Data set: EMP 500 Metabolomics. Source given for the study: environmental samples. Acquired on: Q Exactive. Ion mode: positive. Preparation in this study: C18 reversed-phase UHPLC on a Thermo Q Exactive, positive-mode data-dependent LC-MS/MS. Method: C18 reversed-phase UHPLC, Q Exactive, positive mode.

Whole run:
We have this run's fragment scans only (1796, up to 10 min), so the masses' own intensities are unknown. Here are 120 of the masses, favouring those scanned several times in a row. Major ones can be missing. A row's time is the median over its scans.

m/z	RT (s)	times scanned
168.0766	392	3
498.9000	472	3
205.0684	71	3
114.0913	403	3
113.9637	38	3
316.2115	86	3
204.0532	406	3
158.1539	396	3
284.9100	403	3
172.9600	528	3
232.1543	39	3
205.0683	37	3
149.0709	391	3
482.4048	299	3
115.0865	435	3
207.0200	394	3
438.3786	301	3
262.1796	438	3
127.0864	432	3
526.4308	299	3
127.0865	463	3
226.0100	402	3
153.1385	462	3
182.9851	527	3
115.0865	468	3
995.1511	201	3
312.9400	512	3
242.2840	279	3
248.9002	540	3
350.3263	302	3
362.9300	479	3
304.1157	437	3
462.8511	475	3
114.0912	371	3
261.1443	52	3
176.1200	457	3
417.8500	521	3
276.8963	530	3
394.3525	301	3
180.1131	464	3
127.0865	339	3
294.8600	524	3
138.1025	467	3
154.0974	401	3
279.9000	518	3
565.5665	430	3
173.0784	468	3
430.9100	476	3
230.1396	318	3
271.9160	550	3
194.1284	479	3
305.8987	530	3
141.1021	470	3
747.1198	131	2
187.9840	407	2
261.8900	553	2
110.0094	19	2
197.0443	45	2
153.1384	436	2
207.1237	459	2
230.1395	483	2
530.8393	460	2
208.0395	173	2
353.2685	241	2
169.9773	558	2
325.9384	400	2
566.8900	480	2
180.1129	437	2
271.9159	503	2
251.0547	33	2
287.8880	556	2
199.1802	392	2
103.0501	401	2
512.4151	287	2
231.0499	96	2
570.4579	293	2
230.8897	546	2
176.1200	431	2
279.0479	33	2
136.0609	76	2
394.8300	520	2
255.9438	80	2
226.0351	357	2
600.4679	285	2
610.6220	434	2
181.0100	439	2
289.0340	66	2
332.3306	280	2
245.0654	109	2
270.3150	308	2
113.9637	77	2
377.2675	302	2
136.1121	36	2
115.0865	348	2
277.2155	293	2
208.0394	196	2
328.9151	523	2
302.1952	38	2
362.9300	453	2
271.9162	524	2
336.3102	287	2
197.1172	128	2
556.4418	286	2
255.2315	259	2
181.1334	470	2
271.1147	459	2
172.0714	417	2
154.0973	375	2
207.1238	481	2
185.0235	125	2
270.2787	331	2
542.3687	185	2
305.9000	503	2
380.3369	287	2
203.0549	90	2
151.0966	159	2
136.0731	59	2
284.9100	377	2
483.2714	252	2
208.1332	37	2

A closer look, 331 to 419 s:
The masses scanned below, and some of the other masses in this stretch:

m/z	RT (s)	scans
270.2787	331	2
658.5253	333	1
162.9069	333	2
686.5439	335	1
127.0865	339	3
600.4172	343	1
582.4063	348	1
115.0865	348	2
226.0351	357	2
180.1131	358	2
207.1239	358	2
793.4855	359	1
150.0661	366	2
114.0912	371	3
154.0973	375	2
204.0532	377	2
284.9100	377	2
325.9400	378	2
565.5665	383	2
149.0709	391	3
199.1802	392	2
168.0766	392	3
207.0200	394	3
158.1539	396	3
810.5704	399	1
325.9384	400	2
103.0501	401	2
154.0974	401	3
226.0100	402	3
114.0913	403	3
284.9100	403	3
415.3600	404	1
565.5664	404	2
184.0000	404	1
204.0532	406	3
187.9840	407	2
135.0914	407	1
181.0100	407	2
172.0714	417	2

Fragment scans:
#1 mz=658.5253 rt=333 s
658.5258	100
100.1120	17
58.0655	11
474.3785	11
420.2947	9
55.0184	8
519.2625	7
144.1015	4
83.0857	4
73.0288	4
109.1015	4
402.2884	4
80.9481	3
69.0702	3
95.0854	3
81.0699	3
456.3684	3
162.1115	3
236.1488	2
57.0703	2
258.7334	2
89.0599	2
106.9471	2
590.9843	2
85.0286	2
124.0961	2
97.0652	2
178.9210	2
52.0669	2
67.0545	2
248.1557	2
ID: Best ion formula, uncertain: C37H72NO8+.
Peak formulas, by exact mass: 658.5258: precursor; 474.3785: C26H52NO6+ loss of C11H20O2; 456.3684: C26H50NO5+; 420.2947: C21H42NO7+; 248.1557: C19H20+•; 236.1488: C10H22NO5+; 162.1115: C7H16NO3+; 144.1015: C7H14NO2+; 109.1015: C8H13+; 100.1120: C6H14N+; 97.0652: C6H9O+; 95.0854: C7H11+; 85.0286: C4H5O2+; 83.0857: C6H11+; 81.0699: C6H9+; 73.0288: C3H5O2+; 69.0702: C5H9+; 67.0545: C5H7+; 58.0655: C3H8N+; 57.0703: C4H9+; 55.0184: C3H3O+

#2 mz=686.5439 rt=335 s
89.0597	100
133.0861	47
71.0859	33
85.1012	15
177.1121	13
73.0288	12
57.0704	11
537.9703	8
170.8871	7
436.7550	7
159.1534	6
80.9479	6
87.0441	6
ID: [M+NH4]+ of C35H72O11; a weak lead is CCCCCCCCCCCCCCCOCCOCCOCCOCCOCCOCCOCCOCCOCCOCCO or something close to it. Estimated probability 0.52. Likely class: Organooxygen compounds.
Peak formulas, by exact mass: 177.1121: C8H17O4+; 133.0861: C6H13O3+; 89.0597: C4H9O2+; 87.0441: C4H7O2+; 85.1012: C6H13+; 73.0288: C3H5O2+; 71.0859: C5H11+; 57.0704: C4H9+
Possible structures for C35H72O11 [M+NH4]+ (probability): CCCCCCCCCCCCCCCOCCOCCOCCOCCOCCOCCOCCOCCOCCOCCO, p=0.40; not listed, p=0.60

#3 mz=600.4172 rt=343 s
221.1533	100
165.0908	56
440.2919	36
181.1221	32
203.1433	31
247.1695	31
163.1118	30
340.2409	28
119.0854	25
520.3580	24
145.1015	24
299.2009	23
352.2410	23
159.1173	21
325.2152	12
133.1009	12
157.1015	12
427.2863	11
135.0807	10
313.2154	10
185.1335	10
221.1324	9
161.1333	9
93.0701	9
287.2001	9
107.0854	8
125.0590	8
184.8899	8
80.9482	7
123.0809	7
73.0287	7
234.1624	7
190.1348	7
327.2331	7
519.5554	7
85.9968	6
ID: Small ions: 161.1333 C12H17+, 159.1173 C12H15+, 157.1015 C12H13+, 145.1015 C11H13+, 135.0807 C9H11O+, 133.1009 C10H13+, 123.0809 C8H11O+, 119.0854 C9H11+, 107.0854 C8H11+, 93.0701 C7H9+, 73.0287 C3H5O2+. Formula candidates: C36H59NO4P+, score 0.18. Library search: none.

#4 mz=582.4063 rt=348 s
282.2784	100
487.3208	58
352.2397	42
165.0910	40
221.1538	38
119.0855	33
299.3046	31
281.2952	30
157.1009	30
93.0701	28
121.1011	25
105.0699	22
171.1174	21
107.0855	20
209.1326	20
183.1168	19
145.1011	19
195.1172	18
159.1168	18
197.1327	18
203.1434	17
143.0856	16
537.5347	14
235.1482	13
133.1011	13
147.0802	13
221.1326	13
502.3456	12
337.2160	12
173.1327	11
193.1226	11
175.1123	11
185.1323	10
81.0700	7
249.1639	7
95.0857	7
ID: Small ions: 173.1327 C13H17+, 171.1174 C13H15+, 159.1168 C12H15+, 157.1009 C12H13+, 145.1011 C11H13+, 143.0856 C11H11+, 133.1011 C10H13+, 121.1011 C9H13+, 119.0855 C9H11+, 107.0855 C8H11+, 105.0699 C8H9+, 95.0857 C7H11+, 93.0701 C7H9+, 81.0700 C6H9+. Formula: undetermined. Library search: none.

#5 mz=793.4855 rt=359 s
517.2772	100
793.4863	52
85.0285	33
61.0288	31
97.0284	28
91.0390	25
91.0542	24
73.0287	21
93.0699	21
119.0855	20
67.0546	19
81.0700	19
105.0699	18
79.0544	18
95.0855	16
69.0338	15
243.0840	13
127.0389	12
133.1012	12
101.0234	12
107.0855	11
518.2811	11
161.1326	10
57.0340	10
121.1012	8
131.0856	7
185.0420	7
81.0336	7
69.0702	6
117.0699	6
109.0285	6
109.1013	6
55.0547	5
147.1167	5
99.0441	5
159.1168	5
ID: Small ions: 161.1326 C12H17+, 147.1167 C11H15+, 133.1012 C10H13+, 131.0856 C10H11+, 121.1012 C9H13+, 119.0855 C9H11+, 117.0699 C9H9+, 109.1013 C8H13+, 107.0855 C8H11+, 105.0699 C8H9+, 101.0234 C4H5O3+, 95.0855 C7H11+, 93.0699 C7H9+, 91.0542 C7H7+, 91.0390 C3H7O3+, 85.0285 C4H5O2+, 81.0700 C6H9+, 81.0336 C5H5O+, 79.0544 C6H7+, 73.0287 C3H5O2+, 69.0702 C5H9+, 69.0338 C4H5O+, 67.0546 C5H7+, 61.0288 C2H5O2+, 57.0340 C3H5O+, 55.0547 C4H7+. Formula: undetermined. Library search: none.

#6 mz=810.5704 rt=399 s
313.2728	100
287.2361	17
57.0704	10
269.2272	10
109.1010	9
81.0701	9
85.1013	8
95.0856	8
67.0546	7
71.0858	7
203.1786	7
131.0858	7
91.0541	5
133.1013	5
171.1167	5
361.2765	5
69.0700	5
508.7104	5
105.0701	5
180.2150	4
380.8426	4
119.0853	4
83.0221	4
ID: Small ions: 171.1167 C13H15+, 133.1013 C10H13+, 131.0858 C10H11+, 109.1010 C8H13+, 95.0856 C7H11+, 91.0541 C7H7+, 85.1013 C6H13+, 81.0701 C6H9+, 71.0858 C5H11+, 67.0546 C5H7+, 57.0704 C4H9+. Formula: undetermined. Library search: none.

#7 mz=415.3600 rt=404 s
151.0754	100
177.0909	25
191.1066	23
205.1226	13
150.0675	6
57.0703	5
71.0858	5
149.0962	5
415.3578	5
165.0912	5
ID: Small ions: 71.0858 C5H11+, 57.0703 C4H9+. Formula candidates: C25H51O2S+, score 0.22. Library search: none.

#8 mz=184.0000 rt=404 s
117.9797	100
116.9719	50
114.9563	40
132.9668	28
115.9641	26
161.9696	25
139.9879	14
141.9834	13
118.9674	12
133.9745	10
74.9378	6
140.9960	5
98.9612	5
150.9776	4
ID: Reads as inorganic or metal-containing ion. Estimated probability 0.80.

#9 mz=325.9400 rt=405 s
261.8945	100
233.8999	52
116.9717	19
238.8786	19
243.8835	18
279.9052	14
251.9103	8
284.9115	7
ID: Reads as inorganic or metal-containing ion. Estimated probability 0.80.

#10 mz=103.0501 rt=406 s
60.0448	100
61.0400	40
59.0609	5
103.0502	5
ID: Likely Acetylurea, CC(=O)NC(N)=O (C3H6N2O2, [M+H]+). Estimated probability 0.80.
Peak formulas, by exact mass: 103.0502: precursor; 60.0448: C2H6NO+ loss of HNCO; 59.0609: C2H7N2+ loss of CO2
Possible structures for C3H6N2O2 [M+H]+ (probability): Acetylurea, CC(=O)NC(N)=O, p=0.80; not listed, p=0.20

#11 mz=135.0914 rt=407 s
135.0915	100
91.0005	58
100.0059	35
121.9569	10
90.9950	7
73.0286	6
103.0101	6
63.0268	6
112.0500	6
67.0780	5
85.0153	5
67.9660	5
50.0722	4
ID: Formula: undetermined. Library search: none.

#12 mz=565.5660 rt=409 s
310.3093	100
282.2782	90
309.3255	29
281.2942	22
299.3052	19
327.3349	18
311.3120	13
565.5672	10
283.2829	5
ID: [M+H]+ of C36H72N2O2; probably N-[2-(hexadecanoylamino)ethyl]octadecanamide, CCCCCCCCCCCCCCCCCC(=O)NCCNC(=O)CCCCCCCCCCCCCCC or a near isomer. Estimated probability 0.73. Likely class: Fatty Acyls.
Peak formulas, by exact mass: 565.5672: precursor; 310.3093: C20H40NO+; 309.3255: C20H41N2+; 299.3052: C18H39N2O+; 282.2782: C18H36NO+; 281.2942: C18H37N2+

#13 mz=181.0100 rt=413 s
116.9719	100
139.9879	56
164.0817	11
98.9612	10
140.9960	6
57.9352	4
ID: Reads as inorganic or metal-containing ion. A better scan would help confirm this. Estimated probability 0.78.

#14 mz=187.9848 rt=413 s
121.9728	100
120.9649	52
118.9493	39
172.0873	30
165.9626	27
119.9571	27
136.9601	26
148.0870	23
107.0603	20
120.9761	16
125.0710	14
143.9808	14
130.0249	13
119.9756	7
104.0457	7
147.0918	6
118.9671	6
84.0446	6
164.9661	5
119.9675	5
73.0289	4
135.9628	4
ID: Reads as inorganic or metal-containing ion. Estimated probability 0.80.

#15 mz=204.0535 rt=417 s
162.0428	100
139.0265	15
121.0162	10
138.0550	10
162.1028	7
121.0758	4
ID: Likely formula C8H11N3O ([M+K]+, ion C8H11KN3O+). This ion alone may not settle the call. Estimated probability 0.75.
Peak formulas, by exact mass: 162.0428: C6H9KN3+ loss of C2H2O; 139.0265: C4H8KN2O+ loss of C4H3N; 121.0758: C7H9N2+ loss of CH2KNO; 121.0162: C4H6KN2+ loss of C4H5NO

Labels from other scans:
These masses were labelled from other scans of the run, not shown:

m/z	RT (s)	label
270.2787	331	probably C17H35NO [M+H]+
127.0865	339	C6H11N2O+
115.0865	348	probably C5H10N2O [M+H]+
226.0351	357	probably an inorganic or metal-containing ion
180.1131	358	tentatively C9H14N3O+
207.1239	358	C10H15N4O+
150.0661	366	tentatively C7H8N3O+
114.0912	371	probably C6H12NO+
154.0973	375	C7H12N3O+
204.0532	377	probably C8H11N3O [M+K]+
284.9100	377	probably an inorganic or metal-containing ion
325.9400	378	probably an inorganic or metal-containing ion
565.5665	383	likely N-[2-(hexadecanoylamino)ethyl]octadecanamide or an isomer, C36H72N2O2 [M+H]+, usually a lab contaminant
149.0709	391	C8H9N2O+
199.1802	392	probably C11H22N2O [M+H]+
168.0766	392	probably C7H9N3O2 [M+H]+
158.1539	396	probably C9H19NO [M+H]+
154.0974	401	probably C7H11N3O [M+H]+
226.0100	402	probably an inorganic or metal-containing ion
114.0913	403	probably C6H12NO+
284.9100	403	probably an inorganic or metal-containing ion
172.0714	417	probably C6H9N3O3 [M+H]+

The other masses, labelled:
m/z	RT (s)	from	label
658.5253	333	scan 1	tentatively C37H72NO8+
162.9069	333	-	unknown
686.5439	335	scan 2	tentatively CCCCCCCCCCCCCCCOCCOCCOCCOCCOCCOCCOCCOCCOCCOCCO or an isomer, C35H72O11 [M+NH4]+, usually a lab contaminant
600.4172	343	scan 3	unknown
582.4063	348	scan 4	unknown
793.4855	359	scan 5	unknown
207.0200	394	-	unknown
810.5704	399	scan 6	unknown
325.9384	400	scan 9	probably an inorganic or metal-containing ion
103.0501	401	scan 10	likely Acetylurea, C3H6N2O2 [M+H]+
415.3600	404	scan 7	unknown
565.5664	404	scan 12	likely N-[2-(hexadecanoylamino)ethyl]octadecanamide or an isomer, C36H72N2O2 [M+H]+, usually a lab contaminant
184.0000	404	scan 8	probably an inorganic or metal-containing ion
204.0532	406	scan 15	probably C8H11N3O [M+K]+
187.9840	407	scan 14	probably an inorganic or metal-containing ion
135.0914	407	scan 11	unknown
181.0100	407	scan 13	probably an inorganic or metal-containing ion